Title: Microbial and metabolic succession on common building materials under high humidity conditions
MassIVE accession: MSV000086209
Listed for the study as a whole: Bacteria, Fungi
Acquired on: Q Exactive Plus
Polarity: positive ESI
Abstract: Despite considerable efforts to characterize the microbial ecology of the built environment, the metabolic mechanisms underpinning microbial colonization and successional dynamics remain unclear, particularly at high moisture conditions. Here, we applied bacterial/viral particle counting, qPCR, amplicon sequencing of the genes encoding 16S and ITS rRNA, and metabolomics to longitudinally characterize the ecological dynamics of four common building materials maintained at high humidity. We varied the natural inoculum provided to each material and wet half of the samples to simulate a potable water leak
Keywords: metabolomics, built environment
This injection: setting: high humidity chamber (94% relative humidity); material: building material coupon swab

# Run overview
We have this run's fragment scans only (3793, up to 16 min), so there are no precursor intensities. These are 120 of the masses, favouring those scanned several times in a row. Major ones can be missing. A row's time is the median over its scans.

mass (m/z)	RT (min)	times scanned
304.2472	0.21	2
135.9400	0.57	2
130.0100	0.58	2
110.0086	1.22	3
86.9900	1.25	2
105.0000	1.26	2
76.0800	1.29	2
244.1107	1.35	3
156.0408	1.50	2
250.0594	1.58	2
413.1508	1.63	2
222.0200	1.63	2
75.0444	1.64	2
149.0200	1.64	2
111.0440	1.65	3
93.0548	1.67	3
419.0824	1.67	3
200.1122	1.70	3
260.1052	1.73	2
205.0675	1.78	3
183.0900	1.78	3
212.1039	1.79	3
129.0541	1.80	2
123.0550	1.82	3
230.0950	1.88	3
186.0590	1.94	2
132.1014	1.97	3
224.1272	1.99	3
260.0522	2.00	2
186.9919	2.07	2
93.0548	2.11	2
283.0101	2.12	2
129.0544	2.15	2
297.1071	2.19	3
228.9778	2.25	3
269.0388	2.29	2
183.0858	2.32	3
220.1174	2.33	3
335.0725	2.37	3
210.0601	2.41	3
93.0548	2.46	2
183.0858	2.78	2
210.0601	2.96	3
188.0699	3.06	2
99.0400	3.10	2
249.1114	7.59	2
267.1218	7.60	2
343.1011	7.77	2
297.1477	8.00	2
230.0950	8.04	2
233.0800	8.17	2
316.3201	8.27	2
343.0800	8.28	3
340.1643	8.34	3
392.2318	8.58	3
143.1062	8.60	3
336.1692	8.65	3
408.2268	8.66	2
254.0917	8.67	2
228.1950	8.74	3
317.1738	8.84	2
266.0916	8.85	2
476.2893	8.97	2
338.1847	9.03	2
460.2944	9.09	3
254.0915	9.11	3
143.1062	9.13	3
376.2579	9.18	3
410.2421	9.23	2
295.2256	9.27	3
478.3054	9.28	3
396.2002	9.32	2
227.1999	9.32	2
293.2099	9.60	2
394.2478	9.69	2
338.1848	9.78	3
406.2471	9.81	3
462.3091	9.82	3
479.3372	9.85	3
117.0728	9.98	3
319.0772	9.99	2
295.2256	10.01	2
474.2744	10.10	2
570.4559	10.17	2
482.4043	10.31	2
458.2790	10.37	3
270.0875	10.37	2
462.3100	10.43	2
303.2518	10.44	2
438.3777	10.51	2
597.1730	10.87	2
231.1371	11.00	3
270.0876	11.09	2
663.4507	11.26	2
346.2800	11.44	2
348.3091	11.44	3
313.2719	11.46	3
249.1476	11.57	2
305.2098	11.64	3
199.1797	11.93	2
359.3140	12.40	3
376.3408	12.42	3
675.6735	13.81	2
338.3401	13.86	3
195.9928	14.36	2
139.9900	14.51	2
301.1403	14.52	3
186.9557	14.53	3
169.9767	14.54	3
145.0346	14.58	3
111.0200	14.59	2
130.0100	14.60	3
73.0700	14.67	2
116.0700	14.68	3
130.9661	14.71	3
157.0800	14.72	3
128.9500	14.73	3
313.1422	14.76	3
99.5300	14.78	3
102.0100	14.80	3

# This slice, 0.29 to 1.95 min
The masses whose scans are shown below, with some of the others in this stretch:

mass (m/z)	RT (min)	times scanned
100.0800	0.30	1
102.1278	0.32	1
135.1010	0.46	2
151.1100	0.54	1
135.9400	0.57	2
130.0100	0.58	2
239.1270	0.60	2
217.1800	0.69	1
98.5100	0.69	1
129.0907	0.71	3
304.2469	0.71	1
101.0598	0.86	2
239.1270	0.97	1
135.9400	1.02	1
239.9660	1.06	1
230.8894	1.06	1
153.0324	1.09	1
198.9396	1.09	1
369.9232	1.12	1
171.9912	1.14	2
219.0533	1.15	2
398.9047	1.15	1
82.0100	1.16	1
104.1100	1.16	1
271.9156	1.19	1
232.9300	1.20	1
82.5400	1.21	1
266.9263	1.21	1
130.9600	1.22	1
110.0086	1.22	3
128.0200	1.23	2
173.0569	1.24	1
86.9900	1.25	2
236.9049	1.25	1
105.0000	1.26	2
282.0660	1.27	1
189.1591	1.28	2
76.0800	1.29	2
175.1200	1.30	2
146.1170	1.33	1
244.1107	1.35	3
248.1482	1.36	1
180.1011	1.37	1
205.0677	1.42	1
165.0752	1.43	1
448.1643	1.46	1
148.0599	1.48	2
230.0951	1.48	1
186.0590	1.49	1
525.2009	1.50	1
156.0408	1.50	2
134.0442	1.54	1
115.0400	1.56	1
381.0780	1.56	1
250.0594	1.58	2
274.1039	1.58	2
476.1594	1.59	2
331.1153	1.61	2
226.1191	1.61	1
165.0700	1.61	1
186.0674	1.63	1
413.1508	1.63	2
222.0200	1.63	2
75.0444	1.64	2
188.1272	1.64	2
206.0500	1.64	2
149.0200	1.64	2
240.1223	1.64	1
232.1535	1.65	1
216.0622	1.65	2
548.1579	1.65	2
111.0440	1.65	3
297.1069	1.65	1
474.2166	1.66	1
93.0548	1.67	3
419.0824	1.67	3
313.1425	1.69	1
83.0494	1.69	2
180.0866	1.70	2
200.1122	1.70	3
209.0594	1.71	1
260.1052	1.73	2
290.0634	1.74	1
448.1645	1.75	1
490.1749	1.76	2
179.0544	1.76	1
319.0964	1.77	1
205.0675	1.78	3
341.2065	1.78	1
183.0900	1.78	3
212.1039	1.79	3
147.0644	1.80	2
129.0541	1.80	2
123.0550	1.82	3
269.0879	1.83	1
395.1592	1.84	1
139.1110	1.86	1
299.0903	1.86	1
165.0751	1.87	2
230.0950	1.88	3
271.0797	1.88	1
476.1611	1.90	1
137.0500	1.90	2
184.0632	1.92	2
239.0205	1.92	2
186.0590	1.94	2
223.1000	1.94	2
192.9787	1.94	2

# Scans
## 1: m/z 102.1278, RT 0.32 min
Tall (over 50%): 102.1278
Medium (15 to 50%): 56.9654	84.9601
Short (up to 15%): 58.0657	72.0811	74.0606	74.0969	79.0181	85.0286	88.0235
The ion is C6H16N+.

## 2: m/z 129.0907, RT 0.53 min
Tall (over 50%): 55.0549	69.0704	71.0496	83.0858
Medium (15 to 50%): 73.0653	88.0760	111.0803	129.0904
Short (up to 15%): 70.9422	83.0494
Ion C7H13O2+, likely [M+H]+ of C7H12O2; structure open. Estimated probability 0.92.
Peak formulas, by exact mass: m/z 55.0549 C4H7+ (loss of C3H6O2) | m/z 69.0704 C5H9+ (loss of C2H4O2) | m/z 71.0496 C4H7O+ (loss of C3H6O) | m/z 73.0653 C4H9O+ (loss of C3H4O) | m/z 83.0494 C5H7O+ (loss of C2H6O) | m/z 83.0858 C6H11+ (loss of CH2O2) | m/z 111.0803 C7H11O+ (loss of H2O) | m/z 129.0904 C7H13O2+ precursor

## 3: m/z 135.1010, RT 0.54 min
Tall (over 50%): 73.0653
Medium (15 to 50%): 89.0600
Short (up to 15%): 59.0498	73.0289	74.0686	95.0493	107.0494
The ion is C6H15O3+. Estimated probability 1.00. Class: Organooxygen compounds. Possibly formed in the source.
Peak formulas, by exact mass: m/z 73.0653 C4H9O+ (loss of C2H6O2) | m/z 89.0600 C4H9O2+ (loss of C2H6O)

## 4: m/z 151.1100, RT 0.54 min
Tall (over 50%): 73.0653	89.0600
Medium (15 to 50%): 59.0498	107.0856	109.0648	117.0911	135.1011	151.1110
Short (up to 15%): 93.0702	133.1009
The ion is C10H15O+. Estimated probability 0.92.
Peak formulas, by exact mass: m/z 59.0498 C3H7O+ (loss of C7H8) | m/z 73.0653 C4H9O+ (loss of C6H6) | m/z 93.0702 C7H9+ (loss of C3H6O) | m/z 107.0856 C8H11+ (loss of C2H4O) | m/z 109.0648 C7H9O+ (loss of C3H6) | m/z 133.1009 C10H13+ (loss of H2O) | m/z 151.1110 C10H15O+ precursor

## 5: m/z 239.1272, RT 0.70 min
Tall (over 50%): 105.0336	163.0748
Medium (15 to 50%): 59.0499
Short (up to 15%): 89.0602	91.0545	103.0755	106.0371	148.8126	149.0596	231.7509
Ion C13H19O4+, likely [M+H]+ of C13H18O4; structure open. Estimated probability 0.99.
Ranked candidates for C13H18O4 [M+H]+: 2-[2-(2-methoxyethoxy)ethoxy]-1-phenylethanone, COCCOCCOCC(=O)c1ccccc1 (14%) | 1-(2-hydroxypropoxy)propan-2-yl benzoate, CC(O)COCC(C)OC(=O)c1ccccc1 (9%) | other (77%)
Peak formulas, by exact mass: m/z 59.0499 C3H7O+ | m/z 89.0602 C4H9O2+ | m/z 103.0755 C5H11O2+ | m/z 105.0336 C7H5O+ | m/z 163.0748 C10H11O2+ (loss of C3H8O2)

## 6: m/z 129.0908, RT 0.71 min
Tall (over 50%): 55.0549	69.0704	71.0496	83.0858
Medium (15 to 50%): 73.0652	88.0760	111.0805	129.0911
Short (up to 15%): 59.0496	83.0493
Ion C7H13O2+, likely [M+H]+ of C7H12O2; structure open. Estimated probability 0.92.
Peak formulas, by exact mass: m/z 55.0549 C4H7+ (loss of C3H6O2) | m/z 59.0496 C3H7O+ (loss of C4H6O) | m/z 69.0704 C5H9+ (loss of C2H4O2) | m/z 71.0496 C4H7O+ (loss of C3H6O) | m/z 73.0652 C4H9O+ (loss of C3H4O) | m/z 83.0493 C5H7O+ (loss of C2H6O) | m/z 83.0858 C6H11+ (loss of CH2O2) | m/z 111.0805 C7H11O+ (loss of H2O) | m/z 129.0911 C7H13O2+ precursor

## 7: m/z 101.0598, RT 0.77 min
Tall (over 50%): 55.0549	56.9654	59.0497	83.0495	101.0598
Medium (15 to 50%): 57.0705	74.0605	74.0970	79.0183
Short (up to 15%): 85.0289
The ion is C5H9O2+. Possibly formed in the source. Estimated probability 1.00.
Peak formulas, by exact mass: m/z 55.0549 C4H7+ (loss of CH2O2) | m/z 57.0705 C4H9+ (loss of CO2) | m/z 59.0497 C3H7O+ (loss of C2H2O) | m/z 83.0495 C5H7O+ (loss of H2O) | m/z 85.0289 C4H5O2+ (loss of CH4) | m/z 101.0598 C5H9O2+ precursor

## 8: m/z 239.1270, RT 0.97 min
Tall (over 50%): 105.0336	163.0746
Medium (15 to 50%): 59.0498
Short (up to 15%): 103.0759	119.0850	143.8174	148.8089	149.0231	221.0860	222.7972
Ion C13H19O4+, likely [M+H]+ of C13H18O4; structure open. Estimated probability 0.98.
Ranked candidates for C13H18O4 [M+H]+: 2-[2-(2-methoxyethoxy)ethoxy]-1-phenylethanone, COCCOCCOCC(=O)c1ccccc1 (14%) | 1-(2-hydroxypropoxy)propan-2-yl benzoate, CC(O)COCC(C)OC(=O)c1ccccc1 (9%) | other (77%)
Peak formulas, by exact mass: m/z 59.0498 C3H7O+ | m/z 103.0759 C5H11O2+ | m/z 105.0336 C7H5O+ | m/z 119.0850 C9H11+ | m/z 163.0746 C10H11O2+ (loss of C3H8O2)

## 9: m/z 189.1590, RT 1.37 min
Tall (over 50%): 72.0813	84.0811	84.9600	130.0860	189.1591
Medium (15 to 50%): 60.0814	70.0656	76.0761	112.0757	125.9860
The ion is C9H21N2O2+. Estimated probability 1.00.
Peak formulas, by exact mass: m/z 60.0814 C3H10N+ | m/z 70.0656 C4H8N+ | m/z 72.0813 C4H10N+ | m/z 76.0761 C3H10NO+ | m/z 84.0811 C5H10N+ | m/z 112.0757 C6H10NO+ | m/z 130.0860 C6H12NO2+ (loss of C3H9N) | m/z 189.1591 C9H21N2O2+ precursor

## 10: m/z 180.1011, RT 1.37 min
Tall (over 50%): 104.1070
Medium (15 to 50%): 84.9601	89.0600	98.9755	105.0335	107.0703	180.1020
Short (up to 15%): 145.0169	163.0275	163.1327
The ion is C10H14NO2+.

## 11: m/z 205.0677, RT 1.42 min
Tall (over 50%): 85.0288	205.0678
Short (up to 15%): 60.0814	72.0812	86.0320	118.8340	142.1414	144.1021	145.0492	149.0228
[M+Na]+ of C6H14O6: Mannitol, OCC(O)C(O)C(O)C(O)CO, or an isomer much like it. Estimated probability 0.93.
Peak formulas, by exact mass: m/z 85.0288 C4H5O2+ | m/z 145.0492 C6H9O4+ | m/z 205.0678 C6H14NaO6+ precursor

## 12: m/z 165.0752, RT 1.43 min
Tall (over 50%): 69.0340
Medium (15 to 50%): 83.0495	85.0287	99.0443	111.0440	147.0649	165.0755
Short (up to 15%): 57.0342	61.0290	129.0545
The ion is C6H13O5+. Estimated probability 1.00.
Peak formulas, by exact mass: m/z 57.0342 C3H5O+ | m/z 61.0290 C2H5O2+ | m/z 69.0340 C4H5O+ | m/z 83.0495 C5H7O+ | m/z 85.0287 C4H5O2+ | m/z 99.0443 C5H7O2+ | m/z 111.0440 C6H7O2+ (loss of 3 H2O) | m/z 129.0545 C6H9O3+ (loss of 2 H2O) | m/z 147.0649 C6H11O4+ (loss of H2O) | m/z 165.0755 C6H13O5+ precursor

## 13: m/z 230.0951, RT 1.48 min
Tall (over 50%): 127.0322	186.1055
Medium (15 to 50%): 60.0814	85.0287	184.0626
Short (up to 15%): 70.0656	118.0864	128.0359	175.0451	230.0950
The ion is C9H16N3O2S+. Estimated probability 1.00.
Peak formulas, by exact mass: m/z 60.0814 C3H10N+ | m/z 70.0656 C4H8N+ | m/z 85.0287 C4H5O2+ | m/z 127.0322 C5H7N2S+ | m/z 186.1055 C8H16N3S+ (loss of CO2) | m/z 230.0950 C9H16N3O2S+ precursor

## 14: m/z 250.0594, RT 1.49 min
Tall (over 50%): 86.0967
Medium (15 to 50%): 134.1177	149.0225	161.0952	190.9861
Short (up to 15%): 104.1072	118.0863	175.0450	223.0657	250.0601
The ion is C7H18KNO4P+. This ion alone may not settle the call. Estimated probability 0.95.
Peak formulas, by exact mass: m/z 86.0967 C5H12N+ | m/z 104.1072 C5H14NO+ | m/z 190.9861 C4H9KO4P+ (loss of C3H9N) | m/z 250.0601 C7H18KNO4P+ precursor

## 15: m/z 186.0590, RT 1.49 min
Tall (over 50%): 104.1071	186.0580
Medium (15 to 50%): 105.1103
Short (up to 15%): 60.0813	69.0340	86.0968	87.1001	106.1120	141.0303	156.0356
Small ions: 69.0340 C4H5O+. No confident formula. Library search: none.

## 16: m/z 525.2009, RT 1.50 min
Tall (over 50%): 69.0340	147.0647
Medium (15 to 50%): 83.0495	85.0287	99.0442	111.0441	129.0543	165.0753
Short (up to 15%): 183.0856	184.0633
Best ion formula, uncertain: C18H37O17+. Estimated probability 0.89.
Peak formulas, by exact mass: m/z 69.0340 C4H5O+ | m/z 83.0495 C5H7O+ | m/z 85.0287 C4H5O2+ | m/z 99.0442 C5H7O2+ | m/z 111.0441 C6H7O2+ | m/z 129.0543 C6H9O3+ | m/z 147.0647 C6H11O4+ | m/z 165.0753 C6H13O5+ | m/z 183.0856 C6H15O6+

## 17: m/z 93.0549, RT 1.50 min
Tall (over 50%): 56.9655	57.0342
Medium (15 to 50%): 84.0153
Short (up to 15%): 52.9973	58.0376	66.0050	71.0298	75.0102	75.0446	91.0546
The ion is C3H9O3+. This ion alone may not settle the call. Estimated probability 0.98.
Peak formulas, by exact mass: m/z 57.0342 C3H5O+ (loss of 2 H2O) | m/z 75.0446 C3H7O2+ (loss of H2O)

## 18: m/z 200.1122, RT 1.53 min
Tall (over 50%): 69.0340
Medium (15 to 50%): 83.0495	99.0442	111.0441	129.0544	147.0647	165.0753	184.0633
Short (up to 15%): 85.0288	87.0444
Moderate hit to Mannitol, OCC(O)C(O)C(O)C(O)CO; C6H14O6 as [M+NH4]+. The formula is firmer than the structure.
Peak formulas, by exact mass: m/z 69.0340 C4H5O+ | m/z 83.0495 C5H7O+ | m/z 85.0288 C4H5O2+ | m/z 87.0444 C4H7O2+ | m/z 99.0442 C5H7O2+ | m/z 111.0441 C6H7O2+ | m/z 129.0544 C6H9O3+ | m/z 147.0647 C6H11O4+ (loss of 2 H2O + NH3) | m/z 165.0753 C6H13O5+ (loss of H2O + NH3)

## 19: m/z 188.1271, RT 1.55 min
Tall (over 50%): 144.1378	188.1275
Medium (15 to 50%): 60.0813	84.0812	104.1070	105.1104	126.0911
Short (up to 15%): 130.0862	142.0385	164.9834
The ion is C9H18NO3+. Estimated probability 0.95.
Peak formulas, by exact mass: m/z 60.0813 C3H10N+ | m/z 84.0812 C5H10N+ | m/z 104.1070 C5H14NO+ (loss of C4H4O2) | m/z 126.0911 C7H12NO+ (loss of C2H6O2) | m/z 130.0862 C6H12NO2+ (loss of C3H6O) | m/z 144.1378 C8H18NO+ (loss of CO2) | m/z 188.1275 C9H18NO3+ precursor

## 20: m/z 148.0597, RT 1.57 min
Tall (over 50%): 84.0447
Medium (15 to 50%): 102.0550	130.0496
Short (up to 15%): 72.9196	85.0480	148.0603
The ion is C5H10NO4+. Estimated probability 1.00.
Peak formulas, by exact mass: m/z 84.0447 C4H6NO+ (loss of CH2O2 + H2O) | m/z 102.0550 C4H8NO2+ (loss of CH2O2) | m/z 130.0496 C5H8NO3+ (loss of H2O) | m/z 148.0603 C5H10NO4+ precursor

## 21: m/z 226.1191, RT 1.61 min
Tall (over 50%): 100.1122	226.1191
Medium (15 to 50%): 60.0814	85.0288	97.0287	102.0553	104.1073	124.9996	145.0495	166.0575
Small ions: 104.1073 C5H14NO+, 102.0553 C4H8NO2+, 100.1122 C6H14N+, 97.0287 C5H5O2+, 85.0288 C4H5O2+, 60.0814 C3H10N+. Often a marker: 104.1073 (choline), 85.0288 (the acylcarnitine marker); isomers are possible. No confident formula. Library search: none.

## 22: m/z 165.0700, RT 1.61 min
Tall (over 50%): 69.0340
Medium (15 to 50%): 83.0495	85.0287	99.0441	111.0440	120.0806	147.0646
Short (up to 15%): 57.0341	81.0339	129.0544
Small ions: 57.0341 C3H5O+. No confident formula. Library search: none.

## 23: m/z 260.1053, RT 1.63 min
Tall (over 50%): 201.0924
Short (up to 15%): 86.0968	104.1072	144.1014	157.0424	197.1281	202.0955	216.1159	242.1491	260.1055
Mass differences fit CO2 to 216.1159. Formula candidates: C10H18N3O3S+ 0.62. If right, neutral C10H17N3O3S, [M+H]+. If C10H18N3O3S+: assigned product ions: 216.1159 C9H18N3OS+, 197.1281 C10H17N2O2+, 157.0424 C6H9N2OS+, 144.1014 C7H14NO2+, 104.1072 C5H14NO+, 86.0968 C5H12N+. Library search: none.

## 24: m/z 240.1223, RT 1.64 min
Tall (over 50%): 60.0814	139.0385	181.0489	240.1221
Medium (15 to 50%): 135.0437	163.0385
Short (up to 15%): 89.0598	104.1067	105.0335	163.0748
The ion is C12H18NO4+. Estimated probability 1.00.
Ranked candidates for C12H17NO4 [M]+: 3-(3,4-dihydroxyphenyl)-2-(trimethylazaniumyl)propanoate, C[N+](C)(C)C(Cc1ccc(O)c(O)c1)C(=O)[O-] (40%) | other (60%)
Peak formulas, by exact mass: m/z 60.0814 C3H10N+ | m/z 89.0598 C4H9O2+ | m/z 104.1067 C5H14NO+ | m/z 105.0335 C7H5O+ | m/z 135.0437 C8H7O2+ | m/z 139.0385 C7H7O3+ | m/z 163.0385 C9H7O3+ | m/z 163.0748 C10H11O2+ (loss of C2H7NO2) | m/z 181.0489 C9H9O4+ (loss of C3H9N) | m/z 240.1221 C12H18NO4+ precursor

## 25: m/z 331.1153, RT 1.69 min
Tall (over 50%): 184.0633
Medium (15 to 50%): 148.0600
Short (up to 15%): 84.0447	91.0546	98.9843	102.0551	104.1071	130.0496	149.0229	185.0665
Small ions: 130.0496 C5H8NO3+, 104.1071 C5H14NO+, 84.0447 C4H6NO+. No confident formula. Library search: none.

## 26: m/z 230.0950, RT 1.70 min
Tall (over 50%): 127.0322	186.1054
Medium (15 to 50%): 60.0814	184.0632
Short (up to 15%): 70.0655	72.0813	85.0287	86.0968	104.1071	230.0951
Level 2: Ergothioneine | C9H16N3O2S | [M]+ | C[N+](C)(C)C(Cc1c[nH]c(=S)[nH]1)C(=O)O.
Peak formulas, by exact mass: m/z 60.0814 C3H10N+ protonated trimethylamine | m/z 127.0322 C5H7N2S+ | m/z 186.1054 C8H16N3S+ (loss of CO2) | m/z 230.0951 C9H16N3O2S+ precursor

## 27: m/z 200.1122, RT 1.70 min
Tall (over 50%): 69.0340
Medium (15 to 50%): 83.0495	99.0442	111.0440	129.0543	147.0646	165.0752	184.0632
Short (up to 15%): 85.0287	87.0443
Level 3: C6H14O6 | [M+NH4]+ | Mannitol or isomer | OCC(O)C(O)C(O)C(O)CO.
Peak formulas, by exact mass: m/z 69.0340 C4H5O+ | m/z 83.0495 C5H7O+ | m/z 85.0287 C4H5O2+ | m/z 87.0443 C4H7O2+ | m/z 99.0442 C5H7O2+ | m/z 111.0440 C6H7O2+ | m/z 129.0543 C6H9O3+ | m/z 147.0646 C6H11O4+ (loss of 2 H2O + NH3) | m/z 165.0752 C6H13O5+ (loss of H2O + NH3)

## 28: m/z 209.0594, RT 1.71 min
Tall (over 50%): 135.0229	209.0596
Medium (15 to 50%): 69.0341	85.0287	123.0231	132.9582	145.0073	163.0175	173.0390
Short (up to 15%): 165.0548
Precursor ion composition C14H9O2+; no structure assigned.

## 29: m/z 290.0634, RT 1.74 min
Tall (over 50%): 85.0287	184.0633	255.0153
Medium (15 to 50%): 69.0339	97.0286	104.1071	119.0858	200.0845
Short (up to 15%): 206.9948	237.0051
Small ions: 104.1071 C5H14NO+, 97.0286 C5H5O2+, 85.0287 C4H5O2+, 69.0339 C4H5O+. Often a marker: 104.1071 (choline); isomers are possible. No confident formula. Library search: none.

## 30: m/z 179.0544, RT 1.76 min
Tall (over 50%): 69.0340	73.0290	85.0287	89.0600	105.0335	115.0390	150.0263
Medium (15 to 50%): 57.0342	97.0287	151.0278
Ion C6H11O6+, likely [M+H]+ of C6H10O6; structure open. Estimated probability 0.95.
Ranked candidates for C6H10O6 [M+H]+: Glucono-1,5-lactone, O=C1OC(CO)C(O)C(O)C1O (21%) | 2,6-dioxabicyclo[3.2.1]octane-3,4,7,8-tetrol, OC1OC2C(O)OC(C1O)C2O (19%) | 2,3,3a,5,6,6a-hexahydrofuro[3,2-b]furan-2,3,5,6-tetrol, OC1OC2C(O)C(O)OC2C1O (8%) | other (52%)
Peak formulas, by exact mass: m/z 57.0342 C3H5O+ | m/z 69.0340 C4H5O+ | m/z 73.0290 C3H5O2+ | m/z 85.0287 C4H5O2+ (loss of C2H6O4) | m/z 89.0600 C4H9O2+ (loss of C2H2O4) | m/z 97.0287 C5H5O2+ | m/z 115.0390 C5H7O3+ (loss of CH2O2 + H2O)

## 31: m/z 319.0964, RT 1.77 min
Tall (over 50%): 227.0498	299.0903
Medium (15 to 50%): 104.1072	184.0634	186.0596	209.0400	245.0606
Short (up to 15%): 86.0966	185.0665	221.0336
Mass differences fit HF to 299.0903. Small ions: 104.1072 C5H14NO+, 86.0966 C5H12N+. Often a marker: 104.1072 (choline); isomers are possible. No confident formula. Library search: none.

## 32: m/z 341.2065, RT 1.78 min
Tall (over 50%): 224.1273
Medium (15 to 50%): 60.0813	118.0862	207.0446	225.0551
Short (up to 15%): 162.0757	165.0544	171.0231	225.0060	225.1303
Small ions: 118.0862 C5H12NO2+, 60.0813 C3H10N+. Formula candidates: C17H29N2O5+ 0.41. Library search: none.

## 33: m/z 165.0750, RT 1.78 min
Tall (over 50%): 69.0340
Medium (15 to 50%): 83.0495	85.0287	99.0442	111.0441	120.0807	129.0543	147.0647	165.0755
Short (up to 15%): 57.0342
Level 3: C6H14O6 | [M+H-H2O]+ | Mannitol or isomer | OC(CO)C(O)C(O)C(O)CO.
Peak formulas, by exact mass: m/z 57.0342 C3H5O+ | m/z 69.0340 C4H5O+ | m/z 83.0495 C5H7O+ | m/z 85.0287 C4H5O2+ | m/z 99.0442 C5H7O2+ | m/z 111.0441 C6H7O2+ (loss of 3 H2O) | m/z 129.0543 C6H9O3+ (loss of 2 H2O) | m/z 147.0647 C6H11O4+ (loss of H2O) | m/z 165.0755 C6H13O5+ precursor

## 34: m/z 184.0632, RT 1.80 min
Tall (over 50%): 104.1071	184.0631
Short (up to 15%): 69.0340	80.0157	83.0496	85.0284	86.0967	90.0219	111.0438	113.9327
The ion is C5H14NO4S+. Estimated probability 1.00. Class: Organic sulfuric acids and derivatives.
Peak formulas, by exact mass: m/z 69.0340 C4H5O+ | m/z 104.1071 C5H14NO+ (loss of SO3) | m/z 184.0631 C5H14NO4S+ precursor

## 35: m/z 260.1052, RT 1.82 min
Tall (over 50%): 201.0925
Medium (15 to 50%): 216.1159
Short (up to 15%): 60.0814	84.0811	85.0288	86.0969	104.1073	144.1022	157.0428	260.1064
Formula C10H17N3O3S ([M+H]+), rings plus double bonds: 4. No structure assigned.
Peak formulas, by exact mass: m/z 85.0288 C4H5O2+ | m/z 104.1073 C5H14NO+ | m/z 144.1022 C7H14NO2+ | m/z 157.0428 C6H9N2OS+ | m/z 216.1159 C9H18N3OS+ (loss of CO2) | m/z 260.1064 C10H18N3O3S+ precursor

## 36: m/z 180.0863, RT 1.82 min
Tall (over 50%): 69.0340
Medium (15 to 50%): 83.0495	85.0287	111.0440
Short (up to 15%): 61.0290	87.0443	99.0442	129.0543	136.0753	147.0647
The ion is C6H14NO5+. Estimated probability 0.96.
Peak formulas, by exact mass: m/z 61.0290 C2H5O2+ | m/z 69.0340 C4H5O+ | m/z 83.0495 C5H7O+ | m/z 85.0287 C4H5O2+ | m/z 87.0443 C4H7O2+ (loss of C2H7NO3) | m/z 99.0442 C5H7O2+

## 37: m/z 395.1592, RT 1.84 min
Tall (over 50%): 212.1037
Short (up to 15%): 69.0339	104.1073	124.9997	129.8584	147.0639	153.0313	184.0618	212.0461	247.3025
Small ions: 104.1073 C5H14NO+, 69.0339 C4H5O+. No confident formula. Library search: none.

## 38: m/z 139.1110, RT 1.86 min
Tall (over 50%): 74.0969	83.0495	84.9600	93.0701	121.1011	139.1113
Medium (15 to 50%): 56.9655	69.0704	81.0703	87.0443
The ion is C9H15O+. Estimated probability 1.00.
Ranked candidates for C9H14O [M+H]+: Trans,cis-2,6-Nonadienal, CCC=CCCC=CC=O (13%) | 7-methyloct-6-en-1-yn-3-ol, C#CC(O)CCC=C(C)C (5%) | CC(C)C1C=CC(=O)CC1 (5%) | other (77%)
Peak formulas, by exact mass: m/z 69.0704 C5H9+ (loss of C4H6O) | m/z 81.0703 C6H9+ (loss of C3H6O) | m/z 83.0495 C5H7O+ (loss of C4H8) | m/z 93.0701 C7H9+ (loss of C2H6O) | m/z 121.1011 C9H13+ (loss of H2O) | m/z 139.1113 C9H15O+ precursor

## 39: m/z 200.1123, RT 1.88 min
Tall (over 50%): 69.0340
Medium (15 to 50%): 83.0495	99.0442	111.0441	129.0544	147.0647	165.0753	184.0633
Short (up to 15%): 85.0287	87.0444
C6H14O6, [M+NH4]+: Mannitol or an isomer (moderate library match). OC(C(O)CO)C(O)C(O)CO.
Peak formulas, by exact mass: m/z 69.0340 C4H5O+ | m/z 83.0495 C5H7O+ | m/z 85.0287 C4H5O2+ | m/z 87.0444 C4H7O2+ | m/z 99.0442 C5H7O2+ | m/z 111.0441 C6H7O2+ | m/z 129.0544 C6H9O3+ | m/z 147.0647 C6H11O4+ (loss of 2 H2O + NH3) | m/z 165.0753 C6H13O5+ (loss of H2O + NH3)

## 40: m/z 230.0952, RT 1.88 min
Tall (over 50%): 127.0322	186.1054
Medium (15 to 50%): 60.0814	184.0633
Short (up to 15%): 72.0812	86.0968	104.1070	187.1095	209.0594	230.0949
The ion is C9H16N3O2S+. Estimated probability 1.00.
Peak formulas, by exact mass: m/z 60.0814 C3H10N+ | m/z 72.0812 C4H10N+ | m/z 86.0968 C5H12N+ | m/z 104.1070 C5H14NO+ | m/z 127.0322 C5H7N2S+ | m/z 186.1054 C8H16N3S+ (loss of CO2) | m/z 230.0949 C9H16N3O2S+ precursor

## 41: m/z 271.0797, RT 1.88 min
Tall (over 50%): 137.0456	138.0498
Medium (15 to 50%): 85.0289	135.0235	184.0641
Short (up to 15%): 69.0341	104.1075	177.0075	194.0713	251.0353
Best ion formula, uncertain: C12H15O7+. This ion alone may not settle the call.

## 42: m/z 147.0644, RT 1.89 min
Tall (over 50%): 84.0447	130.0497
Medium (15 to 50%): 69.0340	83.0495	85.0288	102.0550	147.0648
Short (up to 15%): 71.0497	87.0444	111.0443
The ion is C6H11O4+. Possibly formed in the source. Some main peaks are unassigned, so the spectrum may be mixed.

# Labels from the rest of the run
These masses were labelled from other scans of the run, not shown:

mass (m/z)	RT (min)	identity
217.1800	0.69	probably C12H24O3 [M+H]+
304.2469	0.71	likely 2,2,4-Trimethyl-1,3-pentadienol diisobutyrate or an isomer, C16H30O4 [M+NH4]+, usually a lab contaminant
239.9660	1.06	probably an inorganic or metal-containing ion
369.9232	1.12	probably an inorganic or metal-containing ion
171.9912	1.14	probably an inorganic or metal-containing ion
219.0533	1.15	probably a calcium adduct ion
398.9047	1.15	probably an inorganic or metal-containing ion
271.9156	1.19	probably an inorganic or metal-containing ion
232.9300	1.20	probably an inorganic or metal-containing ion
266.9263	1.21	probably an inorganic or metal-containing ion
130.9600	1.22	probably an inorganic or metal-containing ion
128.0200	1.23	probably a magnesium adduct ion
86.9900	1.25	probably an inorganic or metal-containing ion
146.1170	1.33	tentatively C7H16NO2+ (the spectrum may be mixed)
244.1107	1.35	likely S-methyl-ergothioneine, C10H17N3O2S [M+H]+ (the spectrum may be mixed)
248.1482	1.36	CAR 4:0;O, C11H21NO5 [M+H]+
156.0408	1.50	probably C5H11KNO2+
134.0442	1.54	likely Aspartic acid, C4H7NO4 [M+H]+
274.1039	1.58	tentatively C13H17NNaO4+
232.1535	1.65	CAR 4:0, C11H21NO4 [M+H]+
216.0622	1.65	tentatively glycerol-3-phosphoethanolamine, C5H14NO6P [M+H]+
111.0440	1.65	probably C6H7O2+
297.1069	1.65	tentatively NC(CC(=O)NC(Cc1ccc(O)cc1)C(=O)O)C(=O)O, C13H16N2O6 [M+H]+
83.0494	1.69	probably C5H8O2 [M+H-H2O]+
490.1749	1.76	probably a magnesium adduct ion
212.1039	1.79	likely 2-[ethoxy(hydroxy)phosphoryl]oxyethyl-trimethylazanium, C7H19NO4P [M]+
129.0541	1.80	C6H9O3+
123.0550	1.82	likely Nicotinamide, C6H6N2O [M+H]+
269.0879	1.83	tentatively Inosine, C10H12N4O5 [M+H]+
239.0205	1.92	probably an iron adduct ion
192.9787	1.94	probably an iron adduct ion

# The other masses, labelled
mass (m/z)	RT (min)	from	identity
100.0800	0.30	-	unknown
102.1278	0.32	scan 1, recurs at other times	probably C6H16N+ (perhaps background, or a peak's tail)
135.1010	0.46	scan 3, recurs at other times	C6H15O3+ (perhaps background, or a peak's tail)
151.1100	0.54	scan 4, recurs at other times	C10H15O+ (perhaps background, or a peak's tail)
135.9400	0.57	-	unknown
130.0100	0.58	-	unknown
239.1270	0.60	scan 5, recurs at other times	probably C13H18O4 [M+H]+ (perhaps background, or a peak's tail)
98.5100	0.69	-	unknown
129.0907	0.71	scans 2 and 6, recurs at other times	probably C7H12O2 [M+H]+ (perhaps background, or a peak's tail)
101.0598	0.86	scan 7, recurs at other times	C5H9O2+ (perhaps background, or a peak's tail)
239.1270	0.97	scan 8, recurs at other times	probably C13H18O4 [M+H]+ (perhaps background, or a peak's tail)
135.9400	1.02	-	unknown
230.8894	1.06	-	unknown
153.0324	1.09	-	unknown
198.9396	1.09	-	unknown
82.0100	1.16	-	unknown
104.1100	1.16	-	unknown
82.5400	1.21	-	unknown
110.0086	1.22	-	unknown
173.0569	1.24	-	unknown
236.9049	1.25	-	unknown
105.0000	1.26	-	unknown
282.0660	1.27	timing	probably [M+K]+ of the molecule that gives 244.1107 (likely S-methyl-ergothioneine)
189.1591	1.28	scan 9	C9H21N2O2+
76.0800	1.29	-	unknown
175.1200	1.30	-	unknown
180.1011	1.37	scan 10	probably C10H14NO2+
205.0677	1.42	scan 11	Mannitol or an isomer, C6H14O6 [M+Na]+
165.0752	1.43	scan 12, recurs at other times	C6H13O5+ (perhaps background, or a peak's tail)
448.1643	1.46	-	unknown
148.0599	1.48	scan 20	C5H10NO4+
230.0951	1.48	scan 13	C9H16N3O2S+
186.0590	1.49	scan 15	unknown
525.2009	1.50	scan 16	tentatively C18H37O17+
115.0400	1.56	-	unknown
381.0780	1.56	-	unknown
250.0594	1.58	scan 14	probably C7H18KNO4P+
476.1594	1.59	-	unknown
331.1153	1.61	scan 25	unknown
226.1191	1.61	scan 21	unknown
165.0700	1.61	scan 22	unknown
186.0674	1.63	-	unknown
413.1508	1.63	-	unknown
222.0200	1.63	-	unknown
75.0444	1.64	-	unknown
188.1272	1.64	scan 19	C9H18NO3+
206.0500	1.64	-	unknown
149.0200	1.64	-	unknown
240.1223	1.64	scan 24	C12H18NO4+
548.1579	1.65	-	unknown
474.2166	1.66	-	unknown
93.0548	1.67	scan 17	probably C3H9O3+
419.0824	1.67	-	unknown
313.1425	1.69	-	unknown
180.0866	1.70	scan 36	C6H14NO5+
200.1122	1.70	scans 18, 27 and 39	tentatively Mannitol or an isomer, C6H14O6 [M+NH4]+
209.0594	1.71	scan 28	C14H9O2+
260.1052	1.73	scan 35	probably C10H17N3O3S [M+H]+
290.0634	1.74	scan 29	unknown
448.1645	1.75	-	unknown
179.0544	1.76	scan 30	probably C6H10O6 [M+H]+
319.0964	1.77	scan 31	unknown
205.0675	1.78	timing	probably [M+Na]+ of the molecule that gives 200.1122 (tentatively Mannitol or an isomer)
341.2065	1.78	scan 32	unknown
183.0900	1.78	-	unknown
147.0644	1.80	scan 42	probably C6H11O4+ (the spectrum may be mixed)
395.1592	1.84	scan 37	unknown
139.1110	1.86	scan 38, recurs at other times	C9H15O+ (perhaps background, or a peak's tail)
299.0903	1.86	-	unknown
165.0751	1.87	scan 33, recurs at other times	tentatively Mannitol or an isomer, C6H14O6 [M+H-H2O]+ (perhaps background, or a peak's tail)
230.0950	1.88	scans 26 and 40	putatively Ergothioneine, C9H16N3O2S [M]+
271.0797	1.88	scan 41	tentatively C12H15O7+
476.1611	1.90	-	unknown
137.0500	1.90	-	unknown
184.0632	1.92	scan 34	C5H14NO4S+
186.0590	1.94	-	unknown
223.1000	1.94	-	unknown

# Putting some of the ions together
- At 1.35 min, 2 masses probably come from one molecule, likely S-methyl-ergothioneine (C10H17N3O2S): 244.1107 [M+H]+ and 282.0660 [M+K]+.
- At 1.70 min, 2 masses probably come from one molecule, tentatively Mannitol or an isomer (C6H14O6): 200.1122 [M+NH4]+ and 205.0675 [M+Na]+.